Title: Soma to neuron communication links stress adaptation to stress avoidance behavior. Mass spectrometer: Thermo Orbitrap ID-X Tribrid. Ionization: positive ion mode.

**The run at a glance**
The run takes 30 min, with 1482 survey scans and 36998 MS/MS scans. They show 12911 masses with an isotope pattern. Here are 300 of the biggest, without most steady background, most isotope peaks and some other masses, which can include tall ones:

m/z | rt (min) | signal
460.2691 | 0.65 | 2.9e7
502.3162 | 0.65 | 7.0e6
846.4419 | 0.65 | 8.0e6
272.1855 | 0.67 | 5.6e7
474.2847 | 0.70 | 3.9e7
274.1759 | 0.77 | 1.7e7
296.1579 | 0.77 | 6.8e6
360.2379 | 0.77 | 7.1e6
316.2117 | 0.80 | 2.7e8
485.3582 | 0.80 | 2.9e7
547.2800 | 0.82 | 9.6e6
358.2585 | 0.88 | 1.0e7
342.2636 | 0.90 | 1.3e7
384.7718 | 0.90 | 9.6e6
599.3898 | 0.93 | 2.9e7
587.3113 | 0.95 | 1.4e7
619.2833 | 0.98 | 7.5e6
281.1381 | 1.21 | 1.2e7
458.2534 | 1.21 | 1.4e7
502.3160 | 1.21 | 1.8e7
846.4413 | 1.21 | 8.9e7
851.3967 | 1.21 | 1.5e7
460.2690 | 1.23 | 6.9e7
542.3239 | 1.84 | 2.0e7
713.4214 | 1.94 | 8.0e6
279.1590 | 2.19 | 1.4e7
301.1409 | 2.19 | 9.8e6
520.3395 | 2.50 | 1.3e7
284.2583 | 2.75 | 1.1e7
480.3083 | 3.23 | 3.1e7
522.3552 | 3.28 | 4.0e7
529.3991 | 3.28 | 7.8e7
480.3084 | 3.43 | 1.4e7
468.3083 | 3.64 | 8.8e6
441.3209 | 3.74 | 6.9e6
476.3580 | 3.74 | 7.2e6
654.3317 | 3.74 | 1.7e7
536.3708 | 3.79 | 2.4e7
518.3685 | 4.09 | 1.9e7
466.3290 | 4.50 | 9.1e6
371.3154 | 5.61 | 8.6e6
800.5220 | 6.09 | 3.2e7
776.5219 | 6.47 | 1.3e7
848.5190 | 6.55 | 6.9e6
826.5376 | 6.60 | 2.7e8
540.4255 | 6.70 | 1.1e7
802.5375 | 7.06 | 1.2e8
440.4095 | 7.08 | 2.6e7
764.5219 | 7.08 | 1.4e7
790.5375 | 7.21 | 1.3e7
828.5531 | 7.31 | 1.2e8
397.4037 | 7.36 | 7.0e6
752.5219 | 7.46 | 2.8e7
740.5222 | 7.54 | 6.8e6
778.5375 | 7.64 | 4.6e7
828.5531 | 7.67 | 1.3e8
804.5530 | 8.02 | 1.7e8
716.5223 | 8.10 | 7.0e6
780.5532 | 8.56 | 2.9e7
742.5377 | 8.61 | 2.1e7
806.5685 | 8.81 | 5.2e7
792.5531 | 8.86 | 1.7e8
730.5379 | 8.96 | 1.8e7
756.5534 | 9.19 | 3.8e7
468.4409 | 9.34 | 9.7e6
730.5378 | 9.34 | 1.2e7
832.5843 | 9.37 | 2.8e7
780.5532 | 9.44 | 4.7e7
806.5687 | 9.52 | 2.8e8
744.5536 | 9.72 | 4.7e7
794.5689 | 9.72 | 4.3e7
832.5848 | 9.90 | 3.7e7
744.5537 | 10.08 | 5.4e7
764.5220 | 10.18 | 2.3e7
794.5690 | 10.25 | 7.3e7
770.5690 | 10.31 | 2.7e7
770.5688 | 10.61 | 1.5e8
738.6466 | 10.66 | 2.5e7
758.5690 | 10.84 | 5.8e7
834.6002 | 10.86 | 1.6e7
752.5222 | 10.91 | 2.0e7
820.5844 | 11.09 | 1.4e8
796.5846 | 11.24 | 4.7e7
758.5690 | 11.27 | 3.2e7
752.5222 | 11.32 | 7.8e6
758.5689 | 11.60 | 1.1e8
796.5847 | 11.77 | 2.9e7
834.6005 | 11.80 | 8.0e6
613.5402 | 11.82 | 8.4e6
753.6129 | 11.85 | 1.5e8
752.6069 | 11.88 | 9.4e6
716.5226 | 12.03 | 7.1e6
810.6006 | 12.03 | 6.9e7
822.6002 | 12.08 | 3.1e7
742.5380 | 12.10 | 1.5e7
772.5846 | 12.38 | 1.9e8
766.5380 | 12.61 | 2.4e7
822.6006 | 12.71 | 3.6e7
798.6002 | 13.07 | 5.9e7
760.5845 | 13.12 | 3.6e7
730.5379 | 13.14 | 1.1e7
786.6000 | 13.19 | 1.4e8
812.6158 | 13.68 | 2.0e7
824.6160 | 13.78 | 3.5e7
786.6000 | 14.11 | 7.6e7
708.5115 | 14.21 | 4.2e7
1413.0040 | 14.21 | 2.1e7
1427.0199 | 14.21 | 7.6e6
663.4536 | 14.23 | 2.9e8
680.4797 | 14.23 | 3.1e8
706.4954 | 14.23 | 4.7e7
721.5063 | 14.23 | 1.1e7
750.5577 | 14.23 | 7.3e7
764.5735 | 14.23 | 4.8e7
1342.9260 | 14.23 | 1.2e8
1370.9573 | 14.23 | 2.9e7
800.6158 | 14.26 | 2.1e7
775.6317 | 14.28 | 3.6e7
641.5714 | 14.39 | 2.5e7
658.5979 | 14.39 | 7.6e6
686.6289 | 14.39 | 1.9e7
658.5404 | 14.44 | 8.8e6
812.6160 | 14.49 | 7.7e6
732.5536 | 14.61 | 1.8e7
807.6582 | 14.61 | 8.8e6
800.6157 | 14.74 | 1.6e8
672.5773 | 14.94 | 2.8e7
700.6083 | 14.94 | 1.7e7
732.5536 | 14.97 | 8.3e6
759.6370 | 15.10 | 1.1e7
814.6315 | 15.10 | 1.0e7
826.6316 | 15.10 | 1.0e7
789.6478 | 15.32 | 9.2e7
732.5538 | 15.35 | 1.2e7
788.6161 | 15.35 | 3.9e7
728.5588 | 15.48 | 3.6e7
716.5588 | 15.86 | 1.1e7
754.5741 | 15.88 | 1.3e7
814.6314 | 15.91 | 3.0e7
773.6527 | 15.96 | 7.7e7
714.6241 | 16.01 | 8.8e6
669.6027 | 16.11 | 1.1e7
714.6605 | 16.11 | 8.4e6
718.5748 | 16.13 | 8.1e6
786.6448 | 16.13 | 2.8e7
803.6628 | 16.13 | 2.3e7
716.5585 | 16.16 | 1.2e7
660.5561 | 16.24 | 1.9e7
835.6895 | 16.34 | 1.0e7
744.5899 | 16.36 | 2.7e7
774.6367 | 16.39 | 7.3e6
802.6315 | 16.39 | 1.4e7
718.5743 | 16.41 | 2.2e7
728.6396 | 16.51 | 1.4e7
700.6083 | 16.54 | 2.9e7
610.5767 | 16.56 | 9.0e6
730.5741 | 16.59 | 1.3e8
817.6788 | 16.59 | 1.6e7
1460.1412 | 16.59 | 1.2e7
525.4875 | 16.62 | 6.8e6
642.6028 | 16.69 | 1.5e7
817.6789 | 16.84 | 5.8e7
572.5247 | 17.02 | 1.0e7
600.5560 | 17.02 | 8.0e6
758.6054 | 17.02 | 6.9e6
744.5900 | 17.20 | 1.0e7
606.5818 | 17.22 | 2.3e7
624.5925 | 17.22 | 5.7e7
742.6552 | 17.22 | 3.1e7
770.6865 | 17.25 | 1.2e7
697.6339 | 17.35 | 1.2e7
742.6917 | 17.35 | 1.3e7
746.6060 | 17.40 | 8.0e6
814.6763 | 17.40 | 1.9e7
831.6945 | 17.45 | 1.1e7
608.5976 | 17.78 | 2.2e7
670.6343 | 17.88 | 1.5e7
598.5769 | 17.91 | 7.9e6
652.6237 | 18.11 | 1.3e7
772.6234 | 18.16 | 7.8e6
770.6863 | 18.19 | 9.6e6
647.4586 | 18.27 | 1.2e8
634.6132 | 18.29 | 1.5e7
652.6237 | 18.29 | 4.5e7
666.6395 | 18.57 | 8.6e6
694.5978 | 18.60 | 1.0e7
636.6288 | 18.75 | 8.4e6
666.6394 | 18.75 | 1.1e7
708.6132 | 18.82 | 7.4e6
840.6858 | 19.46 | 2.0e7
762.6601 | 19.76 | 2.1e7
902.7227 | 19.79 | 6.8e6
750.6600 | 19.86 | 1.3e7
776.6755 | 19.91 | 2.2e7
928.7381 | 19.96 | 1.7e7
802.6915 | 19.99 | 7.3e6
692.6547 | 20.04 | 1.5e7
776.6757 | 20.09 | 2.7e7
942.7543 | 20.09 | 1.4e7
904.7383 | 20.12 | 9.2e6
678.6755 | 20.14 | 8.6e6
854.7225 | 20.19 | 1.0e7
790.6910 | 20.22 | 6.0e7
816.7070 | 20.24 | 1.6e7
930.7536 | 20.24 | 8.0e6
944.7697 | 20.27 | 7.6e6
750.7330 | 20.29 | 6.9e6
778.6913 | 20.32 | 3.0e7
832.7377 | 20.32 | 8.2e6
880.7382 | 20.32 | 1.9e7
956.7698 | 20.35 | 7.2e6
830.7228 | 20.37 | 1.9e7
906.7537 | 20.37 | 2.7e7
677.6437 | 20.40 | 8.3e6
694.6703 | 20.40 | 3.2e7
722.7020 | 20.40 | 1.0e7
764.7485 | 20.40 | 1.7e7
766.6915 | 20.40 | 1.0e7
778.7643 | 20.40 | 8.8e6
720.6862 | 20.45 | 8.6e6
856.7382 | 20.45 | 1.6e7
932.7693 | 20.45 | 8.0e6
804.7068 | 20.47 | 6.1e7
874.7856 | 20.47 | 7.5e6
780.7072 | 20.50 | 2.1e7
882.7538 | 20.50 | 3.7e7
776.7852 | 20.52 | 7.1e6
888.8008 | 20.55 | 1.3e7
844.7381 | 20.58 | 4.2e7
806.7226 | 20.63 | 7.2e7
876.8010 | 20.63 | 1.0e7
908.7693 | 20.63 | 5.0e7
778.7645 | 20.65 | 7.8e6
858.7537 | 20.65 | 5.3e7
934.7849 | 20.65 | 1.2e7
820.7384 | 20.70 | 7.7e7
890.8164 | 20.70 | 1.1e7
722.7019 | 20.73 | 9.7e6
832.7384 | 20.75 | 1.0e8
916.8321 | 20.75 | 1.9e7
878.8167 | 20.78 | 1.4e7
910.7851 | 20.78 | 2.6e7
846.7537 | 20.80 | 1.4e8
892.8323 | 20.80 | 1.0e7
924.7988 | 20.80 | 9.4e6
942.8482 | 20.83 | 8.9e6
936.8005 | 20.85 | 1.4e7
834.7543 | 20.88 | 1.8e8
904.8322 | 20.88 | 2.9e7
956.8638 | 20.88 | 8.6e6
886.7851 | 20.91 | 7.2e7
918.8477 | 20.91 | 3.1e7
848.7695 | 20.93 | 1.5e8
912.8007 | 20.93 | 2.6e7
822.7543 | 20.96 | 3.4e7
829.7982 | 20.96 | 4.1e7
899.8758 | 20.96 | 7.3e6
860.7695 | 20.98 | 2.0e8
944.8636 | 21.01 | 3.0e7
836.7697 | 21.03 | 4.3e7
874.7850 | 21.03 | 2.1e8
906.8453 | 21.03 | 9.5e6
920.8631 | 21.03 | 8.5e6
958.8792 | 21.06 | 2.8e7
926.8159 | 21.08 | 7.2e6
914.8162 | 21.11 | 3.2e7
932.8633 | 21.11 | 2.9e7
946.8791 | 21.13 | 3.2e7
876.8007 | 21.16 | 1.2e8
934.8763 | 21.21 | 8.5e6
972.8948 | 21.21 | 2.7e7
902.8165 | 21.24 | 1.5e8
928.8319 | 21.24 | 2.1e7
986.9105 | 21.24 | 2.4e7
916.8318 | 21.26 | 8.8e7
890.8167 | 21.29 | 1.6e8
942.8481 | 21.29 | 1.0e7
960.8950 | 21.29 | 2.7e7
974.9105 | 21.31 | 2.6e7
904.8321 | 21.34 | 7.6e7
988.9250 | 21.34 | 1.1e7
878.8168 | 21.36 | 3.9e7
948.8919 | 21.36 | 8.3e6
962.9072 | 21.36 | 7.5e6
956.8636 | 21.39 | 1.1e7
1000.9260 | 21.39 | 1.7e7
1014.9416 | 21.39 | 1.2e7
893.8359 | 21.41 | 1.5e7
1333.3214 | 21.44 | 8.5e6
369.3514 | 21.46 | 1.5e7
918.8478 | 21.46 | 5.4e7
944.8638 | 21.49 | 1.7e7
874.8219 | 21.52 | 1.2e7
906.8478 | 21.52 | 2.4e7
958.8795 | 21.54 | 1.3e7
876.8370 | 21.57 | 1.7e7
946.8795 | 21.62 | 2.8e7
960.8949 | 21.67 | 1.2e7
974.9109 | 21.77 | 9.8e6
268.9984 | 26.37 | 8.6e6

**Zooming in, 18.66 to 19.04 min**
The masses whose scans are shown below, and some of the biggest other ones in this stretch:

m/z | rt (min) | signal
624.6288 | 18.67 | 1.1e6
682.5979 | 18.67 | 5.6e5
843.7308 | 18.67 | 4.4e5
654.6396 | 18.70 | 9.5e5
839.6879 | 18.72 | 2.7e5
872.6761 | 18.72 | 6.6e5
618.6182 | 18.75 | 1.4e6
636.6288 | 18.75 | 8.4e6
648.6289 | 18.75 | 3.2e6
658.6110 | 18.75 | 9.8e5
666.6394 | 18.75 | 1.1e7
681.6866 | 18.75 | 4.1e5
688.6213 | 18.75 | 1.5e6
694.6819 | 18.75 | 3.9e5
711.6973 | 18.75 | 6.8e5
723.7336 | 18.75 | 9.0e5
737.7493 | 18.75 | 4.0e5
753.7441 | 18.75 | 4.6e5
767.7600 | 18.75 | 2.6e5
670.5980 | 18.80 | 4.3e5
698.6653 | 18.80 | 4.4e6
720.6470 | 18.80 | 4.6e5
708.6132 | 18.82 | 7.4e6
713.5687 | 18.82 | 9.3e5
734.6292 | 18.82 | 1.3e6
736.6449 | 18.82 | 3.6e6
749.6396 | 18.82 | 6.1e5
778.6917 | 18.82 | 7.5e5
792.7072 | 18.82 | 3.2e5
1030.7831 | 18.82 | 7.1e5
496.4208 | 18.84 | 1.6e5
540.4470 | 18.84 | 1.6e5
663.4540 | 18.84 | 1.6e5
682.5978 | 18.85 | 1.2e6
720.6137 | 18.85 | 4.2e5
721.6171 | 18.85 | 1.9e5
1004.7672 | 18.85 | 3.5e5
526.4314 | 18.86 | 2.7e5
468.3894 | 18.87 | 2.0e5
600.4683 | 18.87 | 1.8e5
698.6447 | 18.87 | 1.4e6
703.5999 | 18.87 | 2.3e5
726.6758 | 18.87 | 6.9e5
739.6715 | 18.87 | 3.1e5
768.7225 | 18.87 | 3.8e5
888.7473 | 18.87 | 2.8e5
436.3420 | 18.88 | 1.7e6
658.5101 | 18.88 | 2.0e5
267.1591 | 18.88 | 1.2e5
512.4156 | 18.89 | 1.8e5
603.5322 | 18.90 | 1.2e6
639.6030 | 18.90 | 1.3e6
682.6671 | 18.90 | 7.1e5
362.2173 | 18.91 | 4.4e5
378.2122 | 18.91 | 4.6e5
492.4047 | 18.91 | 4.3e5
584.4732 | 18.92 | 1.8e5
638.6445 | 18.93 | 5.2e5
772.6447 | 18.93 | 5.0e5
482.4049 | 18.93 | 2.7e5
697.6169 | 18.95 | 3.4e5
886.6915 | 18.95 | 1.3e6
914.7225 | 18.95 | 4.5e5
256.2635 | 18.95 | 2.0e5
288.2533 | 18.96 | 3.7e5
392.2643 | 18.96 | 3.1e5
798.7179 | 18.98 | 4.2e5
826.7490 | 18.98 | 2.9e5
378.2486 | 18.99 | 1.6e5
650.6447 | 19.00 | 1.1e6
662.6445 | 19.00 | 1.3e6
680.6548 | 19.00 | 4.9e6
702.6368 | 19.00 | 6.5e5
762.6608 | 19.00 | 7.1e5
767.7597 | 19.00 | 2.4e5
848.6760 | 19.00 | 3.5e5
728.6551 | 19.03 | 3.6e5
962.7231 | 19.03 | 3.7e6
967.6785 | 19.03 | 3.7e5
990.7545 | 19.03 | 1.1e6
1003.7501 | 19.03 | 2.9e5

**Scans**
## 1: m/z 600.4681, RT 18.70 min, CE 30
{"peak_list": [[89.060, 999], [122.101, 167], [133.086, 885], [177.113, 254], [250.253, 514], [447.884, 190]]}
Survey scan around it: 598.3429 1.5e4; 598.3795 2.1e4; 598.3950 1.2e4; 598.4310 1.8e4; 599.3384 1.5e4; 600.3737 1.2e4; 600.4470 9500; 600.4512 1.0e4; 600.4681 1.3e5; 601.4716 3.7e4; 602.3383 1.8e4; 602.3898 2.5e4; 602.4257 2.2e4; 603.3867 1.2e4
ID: The ion is C30H66NO10+.
Fragment ions:
  250.253 C17H32N+
  133.086 C6H13O3+
  89.060 C4H9O2+

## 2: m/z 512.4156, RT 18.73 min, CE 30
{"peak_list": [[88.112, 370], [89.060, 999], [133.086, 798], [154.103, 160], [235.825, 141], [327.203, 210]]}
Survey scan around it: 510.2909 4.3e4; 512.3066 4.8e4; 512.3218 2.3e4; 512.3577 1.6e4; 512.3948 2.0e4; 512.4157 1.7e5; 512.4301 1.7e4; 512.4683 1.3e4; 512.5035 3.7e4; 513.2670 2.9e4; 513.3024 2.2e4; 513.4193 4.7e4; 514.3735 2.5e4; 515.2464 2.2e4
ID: The ion is C26H58NO8+. Class: Organooxygen compounds.
Fragment ions:
  133.086 C6H13O3+
  89.060 C4H9O2+

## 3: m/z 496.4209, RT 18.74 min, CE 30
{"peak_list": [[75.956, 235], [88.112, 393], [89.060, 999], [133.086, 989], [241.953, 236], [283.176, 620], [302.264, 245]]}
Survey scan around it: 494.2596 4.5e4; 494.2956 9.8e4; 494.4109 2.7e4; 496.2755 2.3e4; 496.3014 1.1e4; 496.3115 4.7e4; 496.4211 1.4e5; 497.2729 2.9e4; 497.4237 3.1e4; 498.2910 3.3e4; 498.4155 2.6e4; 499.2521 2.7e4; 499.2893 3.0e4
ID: The ion is C26H58NO7+.

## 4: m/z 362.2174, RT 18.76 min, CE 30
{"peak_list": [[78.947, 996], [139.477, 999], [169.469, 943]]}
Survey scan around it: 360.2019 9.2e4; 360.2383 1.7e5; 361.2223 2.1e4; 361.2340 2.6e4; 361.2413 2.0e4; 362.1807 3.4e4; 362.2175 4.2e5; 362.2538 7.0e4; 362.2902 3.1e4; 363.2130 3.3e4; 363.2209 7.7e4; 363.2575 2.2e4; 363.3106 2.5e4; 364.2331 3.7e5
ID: Ion formula probably C17H32NO7+. A better scan would help confirm this. Much of the strong signal is not assigned to this ion.

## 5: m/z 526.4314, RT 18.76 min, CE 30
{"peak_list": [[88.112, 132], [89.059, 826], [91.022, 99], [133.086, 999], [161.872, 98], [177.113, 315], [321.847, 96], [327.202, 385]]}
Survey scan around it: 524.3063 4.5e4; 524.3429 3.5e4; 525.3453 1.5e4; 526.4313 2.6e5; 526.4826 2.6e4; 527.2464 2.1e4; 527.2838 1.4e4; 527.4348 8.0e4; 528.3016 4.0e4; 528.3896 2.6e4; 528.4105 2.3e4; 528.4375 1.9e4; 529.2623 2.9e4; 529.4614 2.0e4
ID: C27H60NO8+; most likely C27H56O8 as [M+NH4]+. No structure assigned. Class: Organooxygen compounds.
Candidates for C27H56O8 [M+NH4]+, with the chance of each:
  CCCCCCCCCCCCCOCCOCCOCCOCCOCCOCCOCCO, p=0.19
  CCCCCCCCCCCC(C)OCCOCCOCCOCCOCCOCCOCCO (in silico), p=0.10
  not listed, p=0.71
Fragment ions:
  327.202 C14H31O8+ loss of C13H29N

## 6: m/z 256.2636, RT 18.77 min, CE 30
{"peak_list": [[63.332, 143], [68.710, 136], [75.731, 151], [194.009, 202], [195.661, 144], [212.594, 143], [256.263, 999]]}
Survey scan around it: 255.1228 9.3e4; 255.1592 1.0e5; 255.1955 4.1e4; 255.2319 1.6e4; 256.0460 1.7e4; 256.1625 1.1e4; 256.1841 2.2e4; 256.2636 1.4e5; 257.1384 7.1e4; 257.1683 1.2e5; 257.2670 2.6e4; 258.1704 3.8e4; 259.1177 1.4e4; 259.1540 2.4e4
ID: Ion formula probably C16H34NO+. May be an in-source fragment.

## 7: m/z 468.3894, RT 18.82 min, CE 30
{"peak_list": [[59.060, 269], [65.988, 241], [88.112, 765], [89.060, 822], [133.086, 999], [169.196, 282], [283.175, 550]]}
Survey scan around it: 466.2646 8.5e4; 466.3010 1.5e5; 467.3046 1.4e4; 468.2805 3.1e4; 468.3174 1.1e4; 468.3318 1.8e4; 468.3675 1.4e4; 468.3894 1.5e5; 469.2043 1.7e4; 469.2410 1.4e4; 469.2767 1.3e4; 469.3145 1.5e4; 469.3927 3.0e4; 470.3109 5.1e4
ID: The ion is C24H54NO7+. Class: Organooxygen compounds.
Fragment ions:
  283.175 C12H27O7+ loss of C12H27N

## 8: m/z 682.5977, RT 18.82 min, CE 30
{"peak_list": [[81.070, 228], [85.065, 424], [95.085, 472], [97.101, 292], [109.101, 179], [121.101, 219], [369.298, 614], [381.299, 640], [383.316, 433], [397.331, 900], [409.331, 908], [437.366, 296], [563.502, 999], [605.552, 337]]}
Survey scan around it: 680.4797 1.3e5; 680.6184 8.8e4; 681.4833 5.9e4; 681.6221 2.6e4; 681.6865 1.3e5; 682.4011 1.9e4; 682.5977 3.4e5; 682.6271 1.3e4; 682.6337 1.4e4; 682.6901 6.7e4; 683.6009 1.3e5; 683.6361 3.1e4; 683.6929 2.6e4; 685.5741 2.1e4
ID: Ion formula probably C41H80NO6+.
Fragment ions:
  563.502 C36H67O4+ loss of C5H13NO2
  409.331 C25H45O4+
  397.331 C24H45O4+
  381.299 C23H41O4+
  369.298 C22H41O4+
  121.101 C9H13+
  109.101 C8H13+
  97.101 C7H13+
  95.085 C7H11+
  85.065 C5H9O+
  81.070 C6H9+

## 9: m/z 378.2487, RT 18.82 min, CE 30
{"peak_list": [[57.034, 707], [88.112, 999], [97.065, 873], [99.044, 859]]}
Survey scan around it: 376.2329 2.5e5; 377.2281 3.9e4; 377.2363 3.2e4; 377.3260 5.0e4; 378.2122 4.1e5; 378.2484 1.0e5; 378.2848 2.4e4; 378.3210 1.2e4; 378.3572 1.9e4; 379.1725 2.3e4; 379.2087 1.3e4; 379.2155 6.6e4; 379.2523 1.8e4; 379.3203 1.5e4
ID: The ion is C18H36NO7+.
Fragment ions:
  99.044 C5H7O2+
  97.065 C6H9O+
  88.112 C5H14N+
  57.034 C3H5O+

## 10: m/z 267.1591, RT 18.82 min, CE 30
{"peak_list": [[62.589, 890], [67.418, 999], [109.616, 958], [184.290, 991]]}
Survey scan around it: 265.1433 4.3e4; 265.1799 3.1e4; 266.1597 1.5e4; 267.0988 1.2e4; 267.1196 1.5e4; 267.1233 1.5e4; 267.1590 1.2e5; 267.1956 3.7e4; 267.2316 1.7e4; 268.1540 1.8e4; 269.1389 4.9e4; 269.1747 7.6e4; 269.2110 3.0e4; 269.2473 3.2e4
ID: Ion formula probably C15H23O4+. A better scan would help confirm this. Much of the strong signal is not assigned to this ion.

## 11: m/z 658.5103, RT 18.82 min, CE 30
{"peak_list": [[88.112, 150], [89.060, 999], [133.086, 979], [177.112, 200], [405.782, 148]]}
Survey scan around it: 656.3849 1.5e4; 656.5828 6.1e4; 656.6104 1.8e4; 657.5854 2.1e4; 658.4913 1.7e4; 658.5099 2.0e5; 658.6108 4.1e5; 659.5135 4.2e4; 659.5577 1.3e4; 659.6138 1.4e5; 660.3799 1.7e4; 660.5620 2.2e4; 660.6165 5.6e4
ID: Ion formula probably C33H72NO11+. Class: Organooxygen compounds. The spectrum may be mixed.
Candidates for C33H68O11 [M+NH4]+, with the chance of each:
  C13-Alcohol-10-ethoxylate, CCCCCCCCCCCCCOCCOCCOCCOCCOCCOCCOCCOCCOCCOCCO, p=0.16
  not listed, p=0.84
Fragment ions:
  177.112 C8H17O4+
  133.086 C6H13O3+
  89.060 C4H9O2+

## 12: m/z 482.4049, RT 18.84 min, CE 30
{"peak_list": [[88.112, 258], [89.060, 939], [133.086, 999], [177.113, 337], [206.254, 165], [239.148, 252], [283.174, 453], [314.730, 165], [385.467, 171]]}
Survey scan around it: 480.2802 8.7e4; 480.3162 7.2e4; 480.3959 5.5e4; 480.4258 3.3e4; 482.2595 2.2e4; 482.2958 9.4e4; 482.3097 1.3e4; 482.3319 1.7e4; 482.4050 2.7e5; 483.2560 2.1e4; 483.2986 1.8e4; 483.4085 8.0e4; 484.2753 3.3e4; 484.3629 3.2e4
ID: The ion is C25H56NO7+. Class: Organooxygen compounds.
Fragment ions:
  283.174 C12H27O7+ loss of C13H29N
  239.148 C10H23O6+

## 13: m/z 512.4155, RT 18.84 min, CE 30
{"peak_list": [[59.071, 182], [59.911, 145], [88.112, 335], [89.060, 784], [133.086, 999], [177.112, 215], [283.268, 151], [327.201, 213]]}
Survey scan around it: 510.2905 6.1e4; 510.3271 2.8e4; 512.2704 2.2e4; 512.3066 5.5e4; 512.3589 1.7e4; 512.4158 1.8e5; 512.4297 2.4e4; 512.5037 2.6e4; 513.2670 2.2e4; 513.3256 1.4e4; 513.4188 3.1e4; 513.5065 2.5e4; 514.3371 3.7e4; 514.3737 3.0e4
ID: The ion is C26H58NO8+. Class: Organooxygen compounds.
Fragment ions:
  327.201 C14H31O8+ loss of C12H27N
  177.112 C8H17O4+
  133.086 C6H13O3+
  89.060 C4H9O2+

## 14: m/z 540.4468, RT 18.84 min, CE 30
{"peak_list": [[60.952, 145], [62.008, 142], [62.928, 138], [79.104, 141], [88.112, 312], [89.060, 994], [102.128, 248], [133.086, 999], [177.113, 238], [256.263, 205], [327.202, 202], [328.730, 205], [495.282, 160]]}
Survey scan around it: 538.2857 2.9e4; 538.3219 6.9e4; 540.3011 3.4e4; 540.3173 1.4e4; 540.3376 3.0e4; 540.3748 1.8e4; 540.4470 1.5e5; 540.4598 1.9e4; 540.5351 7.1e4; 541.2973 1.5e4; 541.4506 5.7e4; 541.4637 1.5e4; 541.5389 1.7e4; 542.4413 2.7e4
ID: The ion is C28H62NO8+. Class: Organooxygen compounds.
Fragment ions:
  327.202 C14H31O8+
  256.263 C16H34NO+

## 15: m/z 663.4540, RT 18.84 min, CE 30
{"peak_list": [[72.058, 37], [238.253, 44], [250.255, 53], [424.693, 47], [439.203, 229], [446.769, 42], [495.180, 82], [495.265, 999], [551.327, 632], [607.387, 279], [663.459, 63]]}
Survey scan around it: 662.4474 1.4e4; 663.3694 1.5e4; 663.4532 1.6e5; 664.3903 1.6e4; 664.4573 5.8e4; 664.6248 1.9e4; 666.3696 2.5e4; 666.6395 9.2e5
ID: Likely Tris(2,4-di-tert-butylphenyl)phosphate, CC(C)(C)c1ccc(OP(=O)(Oc2ccc(C(C)(C)C)cc2C(C)(C)C)Oc2ccc(C(C)(C)C)cc2C(C)(C)C)c(C(C)(C)C)c1 (C42H63O4P, [M+H]+). Class: Organic phosphoric acids and derivatives.
Candidates for C42H63O4P [M+H]+, with the chance of each:
  Tris(2,4-di-tert-butylphenyl)phosphate, CC(C)(C)c1ccc(OP(=O)(Oc2ccc(C(C)(C)C)cc2C(C)(C)C)Oc2ccc(C(C)(C)C)cc2C(C)(C)C)c(C(C)(C)C)c1, p=0.79
  tris(3,5-ditert-butylphenyl) phosphate, CC(C)(C)c1cc(OP(=O)(Oc2cc(C(C)(C)C)cc(C(C)(C)C)c2)Oc2cc(C(C)(C)C)cc(C(C)(C)C)c2)cc(C(C)(C)C)c1, p=0.04
  not listed, p=0.17
Fragment ions:
  663.459 C42H64O4P+ (precursor)
  551.327 C34H48O4P+ loss of C8H16
  495.265 C30H40O4P+ loss of C12H24
  439.203 C26H32O4P+

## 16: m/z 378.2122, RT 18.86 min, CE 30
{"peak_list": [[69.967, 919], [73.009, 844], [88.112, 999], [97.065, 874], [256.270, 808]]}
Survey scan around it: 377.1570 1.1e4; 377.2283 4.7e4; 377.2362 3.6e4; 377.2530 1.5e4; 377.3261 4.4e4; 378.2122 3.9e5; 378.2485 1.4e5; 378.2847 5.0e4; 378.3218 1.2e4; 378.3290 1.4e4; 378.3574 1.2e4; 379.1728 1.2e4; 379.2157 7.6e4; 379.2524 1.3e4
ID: The ion is C17H32NO8+. A better scan would help confirm this. Much of the strong signal is not assigned to this ion.

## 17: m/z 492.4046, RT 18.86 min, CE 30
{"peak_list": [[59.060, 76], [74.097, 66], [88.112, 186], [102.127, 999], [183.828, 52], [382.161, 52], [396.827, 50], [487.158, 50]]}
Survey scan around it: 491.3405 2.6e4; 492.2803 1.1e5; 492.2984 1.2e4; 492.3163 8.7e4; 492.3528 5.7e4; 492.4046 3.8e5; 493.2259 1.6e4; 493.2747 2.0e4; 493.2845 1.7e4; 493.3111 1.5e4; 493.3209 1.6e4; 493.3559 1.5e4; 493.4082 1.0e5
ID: Ion formula probably C30H54NO4+.
Fragment ions:
  102.127 C6H16N+
  88.112 C5H14N+
  74.097 C4H12N+

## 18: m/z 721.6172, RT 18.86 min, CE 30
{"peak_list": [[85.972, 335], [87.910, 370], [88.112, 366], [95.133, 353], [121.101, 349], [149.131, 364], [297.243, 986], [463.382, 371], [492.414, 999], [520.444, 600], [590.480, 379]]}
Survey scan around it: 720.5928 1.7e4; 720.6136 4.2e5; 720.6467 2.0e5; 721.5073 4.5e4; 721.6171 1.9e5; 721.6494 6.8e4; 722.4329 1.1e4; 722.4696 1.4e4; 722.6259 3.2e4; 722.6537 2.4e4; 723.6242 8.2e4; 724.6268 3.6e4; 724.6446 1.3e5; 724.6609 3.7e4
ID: Ion formula probably C44H82NO6+. The selected precursor is its M+1 isotope peak.

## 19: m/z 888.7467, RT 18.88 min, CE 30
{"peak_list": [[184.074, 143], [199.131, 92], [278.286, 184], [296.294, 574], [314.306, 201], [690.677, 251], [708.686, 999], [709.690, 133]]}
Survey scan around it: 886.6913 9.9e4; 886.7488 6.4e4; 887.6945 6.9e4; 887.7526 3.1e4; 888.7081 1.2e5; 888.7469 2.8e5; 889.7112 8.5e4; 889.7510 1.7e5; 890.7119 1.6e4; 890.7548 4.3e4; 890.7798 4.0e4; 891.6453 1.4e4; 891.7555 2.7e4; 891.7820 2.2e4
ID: C51H102NO10+; most likely C51H101NO10 as [M+H]+. No structure assigned. Class: Sphingolipids.
Fragment ions:
  708.686 C45H90NO4+ loss of C6H12O6
  296.294 C19H38NO+

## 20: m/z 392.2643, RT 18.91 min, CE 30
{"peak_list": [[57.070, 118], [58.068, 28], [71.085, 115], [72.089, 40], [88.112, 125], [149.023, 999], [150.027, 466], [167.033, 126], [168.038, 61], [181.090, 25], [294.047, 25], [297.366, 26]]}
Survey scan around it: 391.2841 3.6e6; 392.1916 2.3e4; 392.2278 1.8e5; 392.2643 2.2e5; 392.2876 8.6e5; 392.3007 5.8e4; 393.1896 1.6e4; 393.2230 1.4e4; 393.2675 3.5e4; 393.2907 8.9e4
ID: Ion formula probably C19H38NO7+. Another ion of the same compound would help confirm this. The spectrum may be mixed.
Fragment ions:
  167.033 C8H7O4+
  149.023 C8H5O3+
  88.112 C5H14N+
  71.085 C5H11+
  57.070 C4H9+

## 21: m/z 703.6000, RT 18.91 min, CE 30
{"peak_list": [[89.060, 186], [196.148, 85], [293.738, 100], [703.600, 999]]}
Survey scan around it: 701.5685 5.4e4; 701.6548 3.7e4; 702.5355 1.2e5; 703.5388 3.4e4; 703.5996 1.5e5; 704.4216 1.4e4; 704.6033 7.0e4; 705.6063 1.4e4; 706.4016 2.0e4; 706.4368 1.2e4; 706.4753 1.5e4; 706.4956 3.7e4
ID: Ion formula probably C43H84KO4+. Another ion of the same compound would help confirm this.

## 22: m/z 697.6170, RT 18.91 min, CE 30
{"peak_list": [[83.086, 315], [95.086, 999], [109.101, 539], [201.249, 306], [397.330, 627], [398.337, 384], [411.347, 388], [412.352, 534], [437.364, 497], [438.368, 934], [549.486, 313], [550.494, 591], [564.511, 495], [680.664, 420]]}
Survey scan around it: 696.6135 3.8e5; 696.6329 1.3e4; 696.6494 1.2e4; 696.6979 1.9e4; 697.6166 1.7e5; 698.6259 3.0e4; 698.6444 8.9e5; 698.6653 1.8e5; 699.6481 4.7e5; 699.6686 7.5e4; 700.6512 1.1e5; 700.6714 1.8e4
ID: Ion formula probably C42H82NO6+.

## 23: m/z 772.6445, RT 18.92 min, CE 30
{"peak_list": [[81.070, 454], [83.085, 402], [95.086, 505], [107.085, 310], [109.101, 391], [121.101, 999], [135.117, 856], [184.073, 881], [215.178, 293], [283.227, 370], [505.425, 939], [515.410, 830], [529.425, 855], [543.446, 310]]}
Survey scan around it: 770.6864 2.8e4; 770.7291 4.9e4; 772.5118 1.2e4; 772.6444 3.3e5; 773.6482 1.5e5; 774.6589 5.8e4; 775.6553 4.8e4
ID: Lipid: TG 45:5 (C48H82O6, [M+NH4]+).
Fragment ions:
  529.425 C34H57O4+
  515.410 C33H55O4+
  505.425 C32H57O4+
  215.178 C16H23+
  135.117 C10H15+
  121.101 C9H13+
  109.101 C8H13+
  107.085 C8H11+
  95.086 C7H11+
  83.085 C6H11+
  81.070 C6H9+

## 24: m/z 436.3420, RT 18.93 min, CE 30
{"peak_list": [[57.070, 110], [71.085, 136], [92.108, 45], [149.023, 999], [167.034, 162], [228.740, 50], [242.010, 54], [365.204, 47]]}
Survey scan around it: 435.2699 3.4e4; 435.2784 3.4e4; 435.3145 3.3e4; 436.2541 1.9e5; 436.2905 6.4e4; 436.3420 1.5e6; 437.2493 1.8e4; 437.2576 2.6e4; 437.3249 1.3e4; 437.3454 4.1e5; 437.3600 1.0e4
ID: C26H46NO4+; most likely C26H42O4 as [M+NH4]+. No structure assigned. Class: Benzene and substituted derivatives.
Candidates for C26H42O4 [M+NH4]+, with the chance of each:
  Dinonyl phthalate, CCCCCCCCCOC(=O)c1ccccc1C(=O)OCCCCCCCCC, p=0.11
  Octyl decyl phthalate, CCCCCCCCCCOC(=O)c1ccccc1C(=O)OCCCCCCCC, p=0.05
  1-O-heptyl 2-O-undecyl benzene-1,2-dicarboxylate, CCCCCCCCCCCOC(=O)c1ccccc1C(=O)OCCCCCCC, p=0.04
  bis(2-ethylheptyl) benzene-1,2-dicarboxylate, CCCCCC(CC)COC(=O)c1ccccc1C(=O)OCC(CC)CCCCC, p=0.03
  not listed, p=0.77
Fragment ions:
  167.034 C8H7O4+
  149.023 C8H5O3+
  71.085 C5H11+
  57.070 C4H9+

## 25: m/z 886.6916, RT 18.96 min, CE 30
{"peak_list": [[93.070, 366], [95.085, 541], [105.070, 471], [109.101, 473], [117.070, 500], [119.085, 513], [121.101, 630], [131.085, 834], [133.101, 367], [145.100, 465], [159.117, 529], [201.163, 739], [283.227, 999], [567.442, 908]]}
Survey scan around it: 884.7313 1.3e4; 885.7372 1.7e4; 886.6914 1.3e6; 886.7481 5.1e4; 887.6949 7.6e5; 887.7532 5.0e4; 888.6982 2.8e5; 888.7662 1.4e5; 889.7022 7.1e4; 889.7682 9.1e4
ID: The ion is C57H92NO6+. Class: Glycerolipids.
Fragment ions:
  567.442 C40H57NO+•
  283.227 C17H31O3+
  201.163 C15H21+
  159.117 C12H15+
  145.100 C11H13+
  133.101 C10H13+
  131.085 C10H11+
  121.101 C9H13+
  119.085 C9H11+
  117.070 C9H9+
  109.101 C8H13+
  105.070 C8H9+
  95.085 C7H11+
  93.070 C7H9+

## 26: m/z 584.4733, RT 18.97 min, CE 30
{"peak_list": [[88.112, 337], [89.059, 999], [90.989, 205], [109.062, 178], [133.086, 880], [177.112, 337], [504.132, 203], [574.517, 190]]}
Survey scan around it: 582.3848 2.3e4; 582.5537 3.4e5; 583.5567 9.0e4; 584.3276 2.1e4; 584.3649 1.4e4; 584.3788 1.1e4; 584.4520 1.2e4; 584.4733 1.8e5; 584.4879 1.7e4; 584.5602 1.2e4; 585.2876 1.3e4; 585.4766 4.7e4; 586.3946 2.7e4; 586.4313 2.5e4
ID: The ion is C30H66NO9+. Class: Organooxygen compounds.
Fragment ions:
  177.112 C8H17O4+
  133.086 C6H13O3+
  89.059 C4H9O2+

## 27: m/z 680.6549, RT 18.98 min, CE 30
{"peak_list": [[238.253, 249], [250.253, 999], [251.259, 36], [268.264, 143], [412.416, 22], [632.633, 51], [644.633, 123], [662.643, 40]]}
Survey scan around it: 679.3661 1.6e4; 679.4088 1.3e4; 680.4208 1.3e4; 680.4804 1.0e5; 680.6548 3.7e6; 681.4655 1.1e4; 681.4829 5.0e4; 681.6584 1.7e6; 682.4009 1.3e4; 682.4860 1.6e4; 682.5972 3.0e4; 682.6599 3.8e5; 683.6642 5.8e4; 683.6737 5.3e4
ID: C43H86NO4+; most likely C43H85NO4 as [M+H]+. No structure assigned. Class: Sphingolipids.
Fragment ions:
  662.643 C43H84NO3+ loss of H2O
  644.633 C43H82NO2+ loss of 2 H2O
  632.633 C42H82NO2+ loss of CH4O2
  268.264 C17H34NO+
  250.253 C17H32N+
  238.253 C16H32N+

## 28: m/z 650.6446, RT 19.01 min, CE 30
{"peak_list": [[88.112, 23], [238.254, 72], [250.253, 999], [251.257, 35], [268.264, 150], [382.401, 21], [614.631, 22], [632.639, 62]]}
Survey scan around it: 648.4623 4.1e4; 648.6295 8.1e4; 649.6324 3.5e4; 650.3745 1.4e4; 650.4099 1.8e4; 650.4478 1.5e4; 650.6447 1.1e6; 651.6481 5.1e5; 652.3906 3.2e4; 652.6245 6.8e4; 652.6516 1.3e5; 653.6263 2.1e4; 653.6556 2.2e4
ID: C42H84NO3+; most likely C42H83NO3 as [M+H]+. No structure assigned. Class: Sphingolipids.
Fragment ions:
  268.264 C17H34NO+
  250.253 C17H32N+

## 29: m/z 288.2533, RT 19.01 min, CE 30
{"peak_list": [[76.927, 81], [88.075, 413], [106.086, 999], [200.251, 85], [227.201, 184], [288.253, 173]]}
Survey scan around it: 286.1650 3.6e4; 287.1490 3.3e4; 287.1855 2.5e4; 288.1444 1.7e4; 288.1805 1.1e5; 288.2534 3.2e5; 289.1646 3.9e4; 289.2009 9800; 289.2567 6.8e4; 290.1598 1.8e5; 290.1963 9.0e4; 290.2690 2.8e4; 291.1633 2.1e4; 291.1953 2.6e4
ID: [M+H]+ of C16H33NO3: Lauryl diethanolamide, CCCCCCCCCCCC(=O)N(CCO)CCO, or an isomer much like it. Class: Fatty Acyls.
Candidates for C16H33NO3 [M+H]+, with the chance of each:
  Lauryl diethanolamide, CCCCCCCCCCCC(=O)N(CCO)CCO, p=0.16
  not listed, p=0.84
Fragment ions:
  288.253 C16H34NO3+ (precursor)
  227.201 C14H27O2+ loss of C2H7NO
  106.086 C4H12NO2+ loss of C12H22O
  88.075 C4H10NO+

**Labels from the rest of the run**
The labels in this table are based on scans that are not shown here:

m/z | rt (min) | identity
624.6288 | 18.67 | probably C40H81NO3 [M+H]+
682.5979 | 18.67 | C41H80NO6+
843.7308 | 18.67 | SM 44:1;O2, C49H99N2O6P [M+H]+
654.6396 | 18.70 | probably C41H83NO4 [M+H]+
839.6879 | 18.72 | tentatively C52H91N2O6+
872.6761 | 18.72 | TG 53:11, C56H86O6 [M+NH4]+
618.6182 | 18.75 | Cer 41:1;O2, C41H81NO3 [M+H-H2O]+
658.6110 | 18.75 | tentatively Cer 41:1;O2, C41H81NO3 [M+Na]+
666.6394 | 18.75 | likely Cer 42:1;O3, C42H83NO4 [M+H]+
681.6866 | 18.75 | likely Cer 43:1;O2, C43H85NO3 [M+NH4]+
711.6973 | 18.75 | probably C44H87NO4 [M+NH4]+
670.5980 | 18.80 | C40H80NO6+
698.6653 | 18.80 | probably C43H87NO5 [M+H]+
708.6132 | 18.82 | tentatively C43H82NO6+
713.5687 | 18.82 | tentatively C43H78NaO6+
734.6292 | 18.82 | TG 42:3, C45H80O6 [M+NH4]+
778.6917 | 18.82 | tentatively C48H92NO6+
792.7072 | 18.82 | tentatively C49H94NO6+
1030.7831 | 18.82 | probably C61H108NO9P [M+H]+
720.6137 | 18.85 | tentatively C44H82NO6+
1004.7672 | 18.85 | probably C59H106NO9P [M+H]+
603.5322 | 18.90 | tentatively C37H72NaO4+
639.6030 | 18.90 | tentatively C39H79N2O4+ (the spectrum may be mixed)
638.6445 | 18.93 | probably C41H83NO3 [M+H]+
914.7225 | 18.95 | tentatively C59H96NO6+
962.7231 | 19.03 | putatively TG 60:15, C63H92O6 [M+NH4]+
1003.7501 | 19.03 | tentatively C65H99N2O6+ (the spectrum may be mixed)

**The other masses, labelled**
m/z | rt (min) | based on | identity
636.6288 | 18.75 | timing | probably [M+H]+ of the molecule that gives 618.6182 (Cer 41:1;O2)
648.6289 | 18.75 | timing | probably [M+H-H2O]+ of the molecule that gives 666.6394 (likely Cer 42:1;O3)
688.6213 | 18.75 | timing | probably [M+Na]+ of the molecule that gives 666.6394 (likely Cer 42:1;O3)
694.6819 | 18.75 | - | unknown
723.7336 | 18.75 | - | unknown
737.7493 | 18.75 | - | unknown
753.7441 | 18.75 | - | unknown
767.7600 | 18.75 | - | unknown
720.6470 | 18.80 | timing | probably [M+Na]+ of the molecule that gives 698.6653 (C43H87NO5)
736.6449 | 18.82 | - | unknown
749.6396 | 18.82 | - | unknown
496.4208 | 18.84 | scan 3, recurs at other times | C26H58NO7+ (perhaps background, or a peak's tail)
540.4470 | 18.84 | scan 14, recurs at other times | C28H62NO8+ (perhaps background, or a peak's tail)
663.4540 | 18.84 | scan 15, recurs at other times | likely Tris(2,4-di-tert-butylphenyl)phosphate, C42H63O4P [M+H]+, usually a lab contaminant (perhaps background, or a peak's tail)
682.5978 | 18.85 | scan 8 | tentatively C41H80NO6+
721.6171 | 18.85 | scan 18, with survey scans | probably an isotope peak of 720.6137
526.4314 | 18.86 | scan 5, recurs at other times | probably C27H56O8 [M+NH4]+ (perhaps background, or a peak's tail)
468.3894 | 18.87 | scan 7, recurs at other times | C24H54NO7+ (perhaps background, or a peak's tail)
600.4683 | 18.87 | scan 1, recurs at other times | C30H66NO10+ (perhaps background, or a peak's tail)
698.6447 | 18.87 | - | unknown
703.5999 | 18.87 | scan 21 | tentatively C43H84KO4+
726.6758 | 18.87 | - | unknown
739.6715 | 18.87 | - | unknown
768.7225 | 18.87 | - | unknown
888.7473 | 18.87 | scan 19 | probably C51H101NO10 [M+H]+
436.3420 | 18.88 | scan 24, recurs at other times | probably C26H42O4 [M+NH4]+ (perhaps background, or a peak's tail)
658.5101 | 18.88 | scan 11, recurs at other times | tentatively C33H72NO11+ (the spectrum may be mixed) (perhaps background, or a peak's tail)
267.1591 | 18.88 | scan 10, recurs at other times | tentatively C15H23O4+ (the spectrum may be mixed) (perhaps background, or a peak's tail)
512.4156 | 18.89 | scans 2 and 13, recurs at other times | C26H58NO8+ (perhaps background, or a peak's tail)
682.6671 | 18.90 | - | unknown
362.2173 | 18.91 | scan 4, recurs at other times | tentatively C17H32NO7+ (the spectrum may be mixed) (perhaps background, or a peak's tail)
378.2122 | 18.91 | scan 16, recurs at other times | probably C17H32NO8+ (the spectrum may be mixed) (perhaps background, or a peak's tail)
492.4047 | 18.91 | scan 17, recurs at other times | tentatively C30H54NO4+ (perhaps background, or a peak's tail)
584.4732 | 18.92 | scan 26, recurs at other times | C30H66NO9+ (perhaps background, or a peak's tail)
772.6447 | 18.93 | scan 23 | TG 45:5, C48H82O6 [M+NH4]+
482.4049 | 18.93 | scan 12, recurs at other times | C25H56NO7+ (perhaps background, or a peak's tail)
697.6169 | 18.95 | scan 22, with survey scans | probably an isotope peak of 696.6135
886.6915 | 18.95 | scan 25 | C57H92NO6+
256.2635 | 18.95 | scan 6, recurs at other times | tentatively C16H34NO+ (perhaps background, or a peak's tail)
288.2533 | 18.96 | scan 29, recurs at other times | Lauryl diethanolamide or an isomer, C16H33NO3 [M+H]+, usually a lab contaminant (perhaps background, or a peak's tail)
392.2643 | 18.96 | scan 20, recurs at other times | tentatively C19H38NO7+ (the spectrum may be mixed) (perhaps background, or a peak's tail)
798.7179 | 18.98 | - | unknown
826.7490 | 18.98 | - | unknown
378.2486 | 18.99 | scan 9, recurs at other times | C18H36NO7+ (perhaps background, or a peak's tail)
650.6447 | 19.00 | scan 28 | probably C42H83NO3 [M+H]+
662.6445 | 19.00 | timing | probably [M+H-H2O]+ of the molecule that gives 680.6548 (C43H85NO4)
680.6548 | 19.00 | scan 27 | probably C43H85NO4 [M+H]+
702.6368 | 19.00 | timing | probably [M+Na]+ of the molecule that gives 680.6548 (C43H85NO4)
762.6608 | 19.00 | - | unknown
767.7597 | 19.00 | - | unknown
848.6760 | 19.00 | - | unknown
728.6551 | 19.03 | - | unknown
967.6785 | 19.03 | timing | probably [M+Na]+ of the molecule that gives 962.7231 (putatively TG 60:15)
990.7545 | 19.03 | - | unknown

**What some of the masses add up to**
- At 18.75 min, 3 masses probably come from one molecule, likely Cer 42:1;O3 (C42H83NO4): 666.6394 [M+H]+, 688.6213 [M+Na]+ and 648.6289 [M+H-H2O]+.
- At 18.75 min, 2 masses probably come from one molecule, Cer 41:1;O2 (C41H81NO3): 618.6182 [M+H-H2O]+ and 636.6288 [M+H]+.
- At 18.80 min, 2 masses probably come from one molecule, C43H87NO5: 698.6653 [M+H]+ and 720.6470 [M+Na]+.
- At 19.00 min, 3 masses probably come from one molecule, C43H85NO4: 680.6548 [M+H]+, 702.6368 [M+Na]+ and 662.6445 [M+H-H2O]+.
- At 19.03 min, 2 masses probably come from one molecule, putatively TG 60:15 (C63H92O6): 962.7231 [M+NH4]+ and 967.6785 [M+Na]+.